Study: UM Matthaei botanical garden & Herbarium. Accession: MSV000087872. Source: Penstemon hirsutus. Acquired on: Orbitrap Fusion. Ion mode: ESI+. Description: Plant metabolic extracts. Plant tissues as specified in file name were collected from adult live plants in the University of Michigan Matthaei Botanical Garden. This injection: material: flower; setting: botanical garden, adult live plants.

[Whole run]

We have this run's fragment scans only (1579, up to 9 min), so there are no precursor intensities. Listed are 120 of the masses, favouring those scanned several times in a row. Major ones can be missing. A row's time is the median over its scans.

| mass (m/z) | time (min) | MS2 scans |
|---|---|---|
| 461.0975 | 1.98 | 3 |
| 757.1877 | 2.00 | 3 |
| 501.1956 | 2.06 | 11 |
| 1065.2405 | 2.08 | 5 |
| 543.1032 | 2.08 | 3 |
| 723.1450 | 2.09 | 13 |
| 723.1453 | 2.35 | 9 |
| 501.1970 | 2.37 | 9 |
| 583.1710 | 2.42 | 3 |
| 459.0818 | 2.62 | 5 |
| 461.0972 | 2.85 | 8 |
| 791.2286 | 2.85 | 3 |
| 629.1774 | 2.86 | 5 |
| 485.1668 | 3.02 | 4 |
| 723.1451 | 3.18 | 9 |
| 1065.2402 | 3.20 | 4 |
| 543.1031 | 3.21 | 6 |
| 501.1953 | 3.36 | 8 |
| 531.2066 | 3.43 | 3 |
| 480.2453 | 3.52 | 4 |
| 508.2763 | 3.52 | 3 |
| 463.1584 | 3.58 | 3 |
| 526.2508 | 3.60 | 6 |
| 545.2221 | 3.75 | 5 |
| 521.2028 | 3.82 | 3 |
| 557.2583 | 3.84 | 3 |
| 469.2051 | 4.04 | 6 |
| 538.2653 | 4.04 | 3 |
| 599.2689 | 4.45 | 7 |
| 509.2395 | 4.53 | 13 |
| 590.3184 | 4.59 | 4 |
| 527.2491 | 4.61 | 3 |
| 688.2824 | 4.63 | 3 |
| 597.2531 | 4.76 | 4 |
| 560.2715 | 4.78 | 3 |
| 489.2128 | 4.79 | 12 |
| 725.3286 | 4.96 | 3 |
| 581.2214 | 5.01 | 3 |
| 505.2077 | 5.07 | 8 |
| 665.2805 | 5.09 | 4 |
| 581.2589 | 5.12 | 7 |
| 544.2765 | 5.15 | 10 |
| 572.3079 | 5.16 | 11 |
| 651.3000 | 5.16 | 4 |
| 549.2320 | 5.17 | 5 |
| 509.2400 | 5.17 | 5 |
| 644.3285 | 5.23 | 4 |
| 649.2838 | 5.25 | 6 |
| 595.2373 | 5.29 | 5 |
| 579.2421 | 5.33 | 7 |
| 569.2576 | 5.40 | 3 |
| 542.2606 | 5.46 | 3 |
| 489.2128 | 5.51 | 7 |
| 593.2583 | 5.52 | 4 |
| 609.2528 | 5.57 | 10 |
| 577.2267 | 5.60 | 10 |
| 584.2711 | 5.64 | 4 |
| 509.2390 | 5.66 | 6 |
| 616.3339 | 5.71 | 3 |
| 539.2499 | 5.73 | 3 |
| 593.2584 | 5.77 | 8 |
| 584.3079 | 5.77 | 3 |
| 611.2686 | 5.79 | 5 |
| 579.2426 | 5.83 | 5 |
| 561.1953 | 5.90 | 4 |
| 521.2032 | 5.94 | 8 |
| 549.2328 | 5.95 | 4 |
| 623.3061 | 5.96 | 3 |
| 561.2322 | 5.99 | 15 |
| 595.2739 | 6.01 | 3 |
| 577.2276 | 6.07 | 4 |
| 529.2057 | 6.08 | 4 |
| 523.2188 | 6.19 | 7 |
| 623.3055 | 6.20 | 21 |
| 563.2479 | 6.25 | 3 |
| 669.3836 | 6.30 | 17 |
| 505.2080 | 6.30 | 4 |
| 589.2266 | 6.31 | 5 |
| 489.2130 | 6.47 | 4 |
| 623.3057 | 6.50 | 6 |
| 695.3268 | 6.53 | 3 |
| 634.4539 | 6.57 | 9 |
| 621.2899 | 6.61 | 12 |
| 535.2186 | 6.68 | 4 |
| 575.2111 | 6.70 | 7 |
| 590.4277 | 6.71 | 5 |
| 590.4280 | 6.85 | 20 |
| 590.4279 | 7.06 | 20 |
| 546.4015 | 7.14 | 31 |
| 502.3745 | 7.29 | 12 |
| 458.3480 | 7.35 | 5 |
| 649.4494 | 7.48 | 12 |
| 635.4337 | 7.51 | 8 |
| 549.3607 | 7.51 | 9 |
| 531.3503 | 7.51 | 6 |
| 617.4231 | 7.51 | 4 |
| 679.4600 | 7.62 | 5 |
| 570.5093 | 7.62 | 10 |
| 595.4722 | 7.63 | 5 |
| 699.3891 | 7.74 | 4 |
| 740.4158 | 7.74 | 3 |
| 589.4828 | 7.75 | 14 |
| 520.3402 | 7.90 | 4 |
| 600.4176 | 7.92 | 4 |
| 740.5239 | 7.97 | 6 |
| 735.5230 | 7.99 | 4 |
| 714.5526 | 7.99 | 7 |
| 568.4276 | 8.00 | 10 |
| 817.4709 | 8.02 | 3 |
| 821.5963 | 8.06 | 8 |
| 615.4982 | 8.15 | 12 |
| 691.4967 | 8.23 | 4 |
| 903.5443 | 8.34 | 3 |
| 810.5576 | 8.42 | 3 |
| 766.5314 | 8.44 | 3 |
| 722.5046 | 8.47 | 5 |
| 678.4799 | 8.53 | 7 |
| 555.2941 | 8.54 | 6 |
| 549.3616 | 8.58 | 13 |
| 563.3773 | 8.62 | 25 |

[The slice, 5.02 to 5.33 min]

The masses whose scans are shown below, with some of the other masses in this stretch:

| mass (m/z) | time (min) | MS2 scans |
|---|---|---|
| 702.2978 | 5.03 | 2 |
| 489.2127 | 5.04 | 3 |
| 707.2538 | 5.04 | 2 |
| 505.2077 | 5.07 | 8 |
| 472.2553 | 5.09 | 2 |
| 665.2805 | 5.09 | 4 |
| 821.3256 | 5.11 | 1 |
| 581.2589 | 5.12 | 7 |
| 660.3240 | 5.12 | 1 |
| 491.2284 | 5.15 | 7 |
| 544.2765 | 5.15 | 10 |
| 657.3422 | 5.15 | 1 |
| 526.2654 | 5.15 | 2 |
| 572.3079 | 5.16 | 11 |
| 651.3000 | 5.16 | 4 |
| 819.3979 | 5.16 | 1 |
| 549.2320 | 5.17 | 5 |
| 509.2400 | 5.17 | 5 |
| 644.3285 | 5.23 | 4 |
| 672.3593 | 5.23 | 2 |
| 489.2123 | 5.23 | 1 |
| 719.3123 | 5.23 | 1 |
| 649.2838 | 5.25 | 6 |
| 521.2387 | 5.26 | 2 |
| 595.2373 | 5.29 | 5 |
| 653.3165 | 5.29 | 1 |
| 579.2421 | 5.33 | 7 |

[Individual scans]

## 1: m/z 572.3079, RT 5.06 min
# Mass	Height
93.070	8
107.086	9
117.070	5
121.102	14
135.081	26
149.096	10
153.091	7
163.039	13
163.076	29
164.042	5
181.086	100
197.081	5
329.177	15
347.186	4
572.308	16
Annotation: C28H46NO11+; most likely C28H42O11 as [M+NH4]+. No structure assigned. Confidence 0.82.
Peak formulas, by exact mass:
- 572.308 = C28H46NO11+ (precursor)
- 347.186 = C20H27O5+
- 197.081 = C10H13O4+
- 181.086 = C10H13O3+
- 163.076 = C10H11O2+
- 163.039 = C9H7O3+
- 153.091 = C9H13O2+
- 149.096 = C10H13O+
- 135.081 = C9H11O+
- 121.102 = C9H13+
- 117.070 = C9H9+
- 107.086 = C8H11+
- 93.070 = C7H9+

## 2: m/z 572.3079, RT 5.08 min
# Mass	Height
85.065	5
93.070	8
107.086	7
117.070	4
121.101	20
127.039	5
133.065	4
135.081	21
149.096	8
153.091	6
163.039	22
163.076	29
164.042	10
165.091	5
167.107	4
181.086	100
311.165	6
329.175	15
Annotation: C28H46NO11+; most likely C28H42O11 as [M+NH4]+. No structure assigned. Confidence 0.81.
Peak formulas, by exact mass:
- 311.165 = C20H23O3+
- 181.086 = C10H13O3+
- 167.107 = C10H15O2+
- 165.091 = C10H13O2+
- 163.076 = C10H11O2+
- 163.039 = C9H7O3+
- 153.091 = C9H13O2+
- 149.096 = C10H13O+
- 135.081 = C9H11O+
- 133.065 = C9H9O+
- 127.039 = C6H7O3+
- 121.101 = C9H13+
- 117.070 = C9H9+
- 107.086 = C8H11+
- 93.070 = C7H9+
- 85.065 = C5H9O+

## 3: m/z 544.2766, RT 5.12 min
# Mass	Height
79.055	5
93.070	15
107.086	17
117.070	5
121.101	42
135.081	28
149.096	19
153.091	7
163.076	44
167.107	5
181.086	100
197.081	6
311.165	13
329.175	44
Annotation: C26H42NO11+; most likely C26H38O11 as [M+NH4]+. No structure assigned. Confidence 1.00. Likely class: Prenol lipids.
Peak formulas, by exact mass:
- 197.081 = C10H13O4+
- 181.086 = C10H13O3+
- 167.107 = C10H15O2+
- 163.076 = C10H11O2+
- 153.091 = C9H13O2+
- 149.096 = C10H13O+
- 135.081 = C9H11O+
- 121.101 = C9H13+
- 117.070 = C9H9+
- 107.086 = C8H11+
- 93.070 = C7H9+
- 79.055 = C6H7+

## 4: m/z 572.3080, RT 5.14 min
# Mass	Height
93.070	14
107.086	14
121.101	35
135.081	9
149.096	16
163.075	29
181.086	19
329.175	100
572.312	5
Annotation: C28H46NO11+; most likely C28H42O11 as [M+NH4]+. No structure assigned. Confidence 0.84. Likely class: Prenol lipids.
Peak formulas, by exact mass:
- 572.312 = C28H46NO11+ (precursor)
- 181.086 = C10H13O3+
- 163.075 = C10H11O2+
- 149.096 = C10H13O+
- 135.081 = C9H11O+
- 121.101 = C9H13+
- 107.086 = C8H11+
- 93.070 = C7H9+

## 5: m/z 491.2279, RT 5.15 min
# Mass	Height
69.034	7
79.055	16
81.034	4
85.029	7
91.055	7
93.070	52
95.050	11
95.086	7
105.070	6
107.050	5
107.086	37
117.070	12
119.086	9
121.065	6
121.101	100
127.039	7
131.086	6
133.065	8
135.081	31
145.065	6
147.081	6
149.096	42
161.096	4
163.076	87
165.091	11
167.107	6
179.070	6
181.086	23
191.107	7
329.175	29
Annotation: Composition C26H35O9+; not identified further. Confidence 0.91.
Peak formulas, by exact mass:
- 329.175 = C20H25O4+ loss of C6H10O5
- 191.107 = C12H15O2+
- 181.086 = C10H13O3+
- 179.070 = C10H11O3+
- 167.107 = C10H15O2+
- 165.091 = C10H13O2+
- 163.076 = C10H11O2+
- 161.096 = C11H13O+
- 149.096 = C10H13O+
- 147.081 = C10H11O+
- 145.065 = C10H9O+
- 135.081 = C9H11O+
- 133.065 = C9H9O+
- 131.086 = C10H11+
- 127.039 = C6H7O3+
- 121.101 = C9H13+
- 121.065 = C8H9O+
- 119.086 = C9H11+
- 117.070 = C9H9+
- 107.086 = C8H11+
- 107.050 = C7H7O+
- 105.070 = C8H9+
- 95.086 = C7H11+
- 95.050 = C6H7O+
- 93.070 = C7H9+
- 91.055 = C7H7+
- 85.029 = C4H5O2+
- 81.034 = C5H5O+
- 79.055 = C6H7+
- 69.034 = C4H5O+

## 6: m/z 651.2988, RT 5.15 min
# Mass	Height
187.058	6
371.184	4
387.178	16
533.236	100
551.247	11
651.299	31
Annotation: C31H48NaO13+; most likely C31H48O13 as [M+Na]+. No structure assigned. Confidence 0.99.
Peak formulas, by exact mass:
- 651.299 = C31H48NaO13+ (precursor)
- 387.178 = C20H28NaO6+
- 371.184 = C20H28NaO5+
- 187.058 = C6H12NaO5+

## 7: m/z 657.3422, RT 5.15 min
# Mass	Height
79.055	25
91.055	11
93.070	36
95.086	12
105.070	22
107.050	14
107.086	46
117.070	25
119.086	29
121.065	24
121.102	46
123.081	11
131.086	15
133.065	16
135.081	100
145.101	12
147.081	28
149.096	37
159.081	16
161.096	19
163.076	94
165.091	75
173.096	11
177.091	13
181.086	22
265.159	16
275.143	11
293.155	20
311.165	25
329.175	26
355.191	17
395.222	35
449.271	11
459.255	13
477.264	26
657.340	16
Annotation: Small ions: 145.101 C11H13+, 135.081 C9H11O+, 131.086 C10H11+, 123.081 C8H11O+, 121.102 C9H13+, 121.065 C8H9O+, 119.086 C9H11+, 117.070 C9H9+, 107.086 C8H11+, 107.050 C7H7O+, 105.070 C8H9+, 95.086 C7H11+, 93.070 C7H9+, 91.055 C7H7+, 79.055 C6H7+. Formula candidates: C40H49O8+, score 0.45. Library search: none.

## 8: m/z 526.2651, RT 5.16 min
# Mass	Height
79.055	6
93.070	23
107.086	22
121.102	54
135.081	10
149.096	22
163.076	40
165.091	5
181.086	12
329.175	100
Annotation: C26H40NO10+; most likely C26H36O10 as [M+NH4]+. No structure assigned. Confidence 0.99. Likely class: Prenol lipids.
Peak formulas, by exact mass:
- 329.175 = C20H25O4+ loss of C6H15NO6
- 181.086 = C10H13O3+
- 165.091 = C10H13O2+
- 163.076 = C10H11O2+
- 149.096 = C10H13O+
- 135.081 = C9H11O+
- 121.102 = C9H13+
- 107.086 = C8H11+
- 93.070 = C7H9+
- 79.055 = C6H7+

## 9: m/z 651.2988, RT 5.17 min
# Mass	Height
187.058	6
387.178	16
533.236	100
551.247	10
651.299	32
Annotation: C31H48NaO13+; most likely C31H48O13 as [M+Na]+. No structure assigned. Confidence 0.99.
Peak formulas, by exact mass:
- 651.299 = C31H48NaO13+ (precursor)
- 387.178 = C20H28NaO6+
- 187.058 = C6H12NaO5+

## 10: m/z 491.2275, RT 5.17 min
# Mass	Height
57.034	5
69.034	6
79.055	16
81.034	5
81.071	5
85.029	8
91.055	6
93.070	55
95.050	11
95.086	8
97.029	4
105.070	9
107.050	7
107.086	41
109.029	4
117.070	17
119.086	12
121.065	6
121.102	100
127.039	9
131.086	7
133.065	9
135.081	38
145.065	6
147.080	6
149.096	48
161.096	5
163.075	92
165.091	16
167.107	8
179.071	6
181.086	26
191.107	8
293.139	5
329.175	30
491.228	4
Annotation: Composition C26H35O9+; not identified further. Confidence 0.91.
Peak formulas, by exact mass:
- 491.228 = C26H35O9+ (precursor)
- 329.175 = C20H25O4+ loss of C6H10O5
- 293.139 = C16H21O5+ loss of C10H14O4
- 191.107 = C12H15O2+
- 181.086 = C10H13O3+
- 179.071 = C10H11O3+
- 167.107 = C10H15O2+
- 165.091 = C10H13O2+
- 163.075 = C10H11O2+
- 161.096 = C11H13O+
- 149.096 = C10H13O+
- 147.080 = C10H11O+
- 145.065 = C10H9O+
- 135.081 = C9H11O+
- 133.065 = C9H9O+
- 131.086 = C10H11+
- 127.039 = C6H7O3+
- 121.102 = C9H13+
- 121.065 = C8H9O+
- 119.086 = C9H11+
- 117.070 = C9H9+
- 109.029 = C6H5O2+
- 107.086 = C8H11+
- 107.050 = C7H7O+
- 105.070 = C8H9+
- 97.029 = C5H5O2+
- 95.086 = C7H11+
- 95.050 = C6H7O+
- 93.070 = C7H9+
- 91.055 = C7H7+
- 85.029 = C4H5O2+
- 81.071 = C6H9+
- 81.034 = C5H5O+
- 79.055 = C6H7+
- 69.034 = C4H5O+
- 57.034 = C3H5O+

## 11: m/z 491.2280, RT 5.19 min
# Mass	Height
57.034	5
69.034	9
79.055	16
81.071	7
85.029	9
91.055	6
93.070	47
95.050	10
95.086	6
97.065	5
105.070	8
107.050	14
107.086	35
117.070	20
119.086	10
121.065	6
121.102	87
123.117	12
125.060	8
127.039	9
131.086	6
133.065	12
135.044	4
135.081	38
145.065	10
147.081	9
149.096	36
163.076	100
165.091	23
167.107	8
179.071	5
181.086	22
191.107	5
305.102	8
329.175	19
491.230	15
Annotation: Composition C26H35O9+; not identified further. Confidence 0.91.
Peak formulas, by exact mass:
- 491.230 = C26H35O9+ (precursor)
- 329.175 = C20H25O4+ loss of C6H10O5
- 305.102 = C16H17O6+ loss of C10H18O3
- 191.107 = C12H15O2+
- 181.086 = C10H13O3+
- 179.071 = C10H11O3+
- 167.107 = C10H15O2+
- 165.091 = C10H13O2+
- 163.076 = C10H11O2+
- 149.096 = C10H13O+
- 147.081 = C10H11O+
- 145.065 = C10H9O+
- 135.081 = C9H11O+
- 135.044 = C8H7O2+
- 133.065 = C9H9O+
- 131.086 = C10H11+
- 127.039 = C6H7O3+
- 125.060 = C7H9O2+
- 123.117 = C9H15+
- 121.102 = C9H13+
- 121.065 = C8H9O+
- 119.086 = C9H11+
- 117.070 = C9H9+
- 107.086 = C8H11+
- 107.050 = C7H7O+
- 105.070 = C8H9+
- 97.065 = C6H9O+
- 95.086 = C7H11+
- 95.050 = C6H7O+
- 93.070 = C7H9+
- 91.055 = C7H7+
- 85.029 = C4H5O2+
- 81.071 = C6H9+
- 79.055 = C6H7+
- 69.034 = C4H5O+
- 57.034 = C3H5O+

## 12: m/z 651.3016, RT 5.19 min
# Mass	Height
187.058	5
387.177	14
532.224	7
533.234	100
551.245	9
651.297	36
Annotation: C31H48NaO13+; most likely C31H48O13 as [M+Na]+. No structure assigned. Confidence 0.97.
Peak formulas, by exact mass:
- 651.297 = C31H48NaO13+ (precursor)
- 551.245 = C26H40NaO11+ loss of C5H8O2
- 533.234 = C26H38NaO10+ loss of C5H10O3
- 387.177 = C20H28NaO6+
- 187.058 = C6H12NaO5+

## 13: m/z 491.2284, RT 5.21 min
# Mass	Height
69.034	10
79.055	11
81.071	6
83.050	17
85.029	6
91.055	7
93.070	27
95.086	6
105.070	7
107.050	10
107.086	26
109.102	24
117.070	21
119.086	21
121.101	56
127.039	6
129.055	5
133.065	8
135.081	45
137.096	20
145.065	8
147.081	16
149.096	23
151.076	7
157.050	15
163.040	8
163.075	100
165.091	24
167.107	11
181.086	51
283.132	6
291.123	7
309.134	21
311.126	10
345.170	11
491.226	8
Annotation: Composition C26H35O9+; not identified further. Confidence 0.91.
Peak formulas, by exact mass:
- 491.226 = C26H35O9+ (precursor)
- 345.170 = C20H25O5+ loss of C6H10O4
- 309.134 = C16H21O6+ loss of C10H14O3
- 291.123 = C16H19O5+
- 283.132 = C18H19O3+
- 181.086 = C10H13O3+
- 167.107 = C10H15O2+
- 165.091 = C10H13O2+
- 163.075 = C10H11O2+
- 163.040 = C9H7O3+
- 157.050 = C7H9O4+
- 151.076 = C9H11O2+
- 149.096 = C10H13O+
- 147.081 = C10H11O+
- 145.065 = C10H9O+
- 137.096 = C9H13O+
- 135.081 = C9H11O+
- 133.065 = C9H9O+
- 129.055 = C6H9O3+
- 127.039 = C6H7O3+
- 121.101 = C9H13+
- 119.086 = C9H11+
- 117.070 = C9H9+
- 109.102 = C8H13+
- 107.086 = C8H11+
- 107.050 = C7H7O+
- 105.070 = C8H9+
- 95.086 = C7H11+
- 93.070 = C7H9+
- 91.055 = C7H7+
- 85.029 = C4H5O2+
- 83.050 = C5H7O+
- 81.071 = C6H9+
- 79.055 = C6H7+
- 69.034 = C4H5O+

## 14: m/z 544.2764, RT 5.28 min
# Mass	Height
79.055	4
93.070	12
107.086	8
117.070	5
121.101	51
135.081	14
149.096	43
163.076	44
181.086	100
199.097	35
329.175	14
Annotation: C26H42NO11+; most likely C26H38O11 as [M+NH4]+. No structure assigned. Confidence 0.99. Likely class: Prenol lipids.
Peak formulas, by exact mass:
- 199.097 = C10H15O4+
- 181.086 = C10H13O3+
- 163.076 = C10H11O2+
- 149.096 = C10H13O+
- 135.081 = C9H11O+
- 121.101 = C9H13+
- 117.070 = C9H9+
- 107.086 = C8H11+
- 93.070 = C7H9+
- 79.055 = C6H7+

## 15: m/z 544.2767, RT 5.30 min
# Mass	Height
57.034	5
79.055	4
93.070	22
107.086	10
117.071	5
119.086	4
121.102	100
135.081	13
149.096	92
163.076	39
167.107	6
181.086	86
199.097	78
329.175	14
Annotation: C26H42NO11+; most likely C26H38O11 as [M+NH4]+. No structure assigned. Confidence 0.98. Likely class: Prenol lipids.
Peak formulas, by exact mass:
- 199.097 = C10H15O4+
- 181.086 = C10H13O3+
- 167.107 = C10H15O2+
- 163.076 = C10H11O2+
- 149.096 = C10H13O+
- 135.081 = C9H11O+
- 121.102 = C9H13+
- 119.086 = C9H11+
- 117.071 = C9H9+
- 107.086 = C8H11+
- 93.070 = C7H9+
- 79.055 = C6H7+
- 57.034 = C3H5O+

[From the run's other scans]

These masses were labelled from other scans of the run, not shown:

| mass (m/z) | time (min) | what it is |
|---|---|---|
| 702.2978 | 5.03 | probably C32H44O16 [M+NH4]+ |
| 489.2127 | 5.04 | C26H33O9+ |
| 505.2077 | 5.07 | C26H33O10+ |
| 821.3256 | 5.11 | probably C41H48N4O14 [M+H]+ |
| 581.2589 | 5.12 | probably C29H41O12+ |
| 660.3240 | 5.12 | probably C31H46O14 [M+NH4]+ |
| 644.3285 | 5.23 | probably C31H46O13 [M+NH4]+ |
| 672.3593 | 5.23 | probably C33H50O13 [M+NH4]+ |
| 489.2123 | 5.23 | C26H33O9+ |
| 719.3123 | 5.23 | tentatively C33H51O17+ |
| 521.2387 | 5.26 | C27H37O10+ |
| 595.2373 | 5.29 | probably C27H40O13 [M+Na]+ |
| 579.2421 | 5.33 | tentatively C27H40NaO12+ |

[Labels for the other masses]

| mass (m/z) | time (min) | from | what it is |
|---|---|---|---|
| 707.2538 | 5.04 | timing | probably [M+Na]+ of the molecule that gives 702.2978 (C32H44O16) |
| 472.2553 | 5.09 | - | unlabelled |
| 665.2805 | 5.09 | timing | probably [M+Na]+ of the molecule that gives 660.3240 (C31H46O14) |
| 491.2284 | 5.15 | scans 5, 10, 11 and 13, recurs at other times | C26H35O9+ (perhaps background, or a peak's tail) |
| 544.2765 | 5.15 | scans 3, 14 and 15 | probably C26H38O11 [M+NH4]+ |
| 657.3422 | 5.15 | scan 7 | unlabelled |
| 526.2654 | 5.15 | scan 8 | probably C26H36O10 [M+NH4]+ |
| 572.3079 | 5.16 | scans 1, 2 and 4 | probably C28H42O11 [M+NH4]+ |
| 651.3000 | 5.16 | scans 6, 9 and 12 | probably C31H48O13 [M+Na]+ |
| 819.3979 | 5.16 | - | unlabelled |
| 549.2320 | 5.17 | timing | probably [M+Na]+ of the molecule that gives 544.2765 (C26H38O11) |
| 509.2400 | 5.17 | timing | probably [M+H-H2O]+ of the molecule that gives 544.2765 (C26H38O11) |
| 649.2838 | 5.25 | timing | probably [M+Na]+ of the molecule that gives 644.3285 (C31H46O13) |
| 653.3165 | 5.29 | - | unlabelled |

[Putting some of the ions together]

- At 5.03 min, 2 masses probably come from one molecule, C32H44O16: 702.2978 [M+NH4]+ and 707.2538 [M+Na]+.
- At 5.12 min, 2 masses probably come from one molecule, C31H46O14: 660.3240 [M+NH4]+ and 665.2805 [M+Na]+.
- At 5.15 min, 3 masses probably come from one molecule, C26H38O11: 544.2765 [M+NH4]+, 549.2320 [M+Na]+ and 509.2400 [M+H-H2O]+.
- At 5.23 min, 2 masses probably come from one molecule, C31H46O13: 644.3285 [M+NH4]+ and 649.2838 [M+Na]+.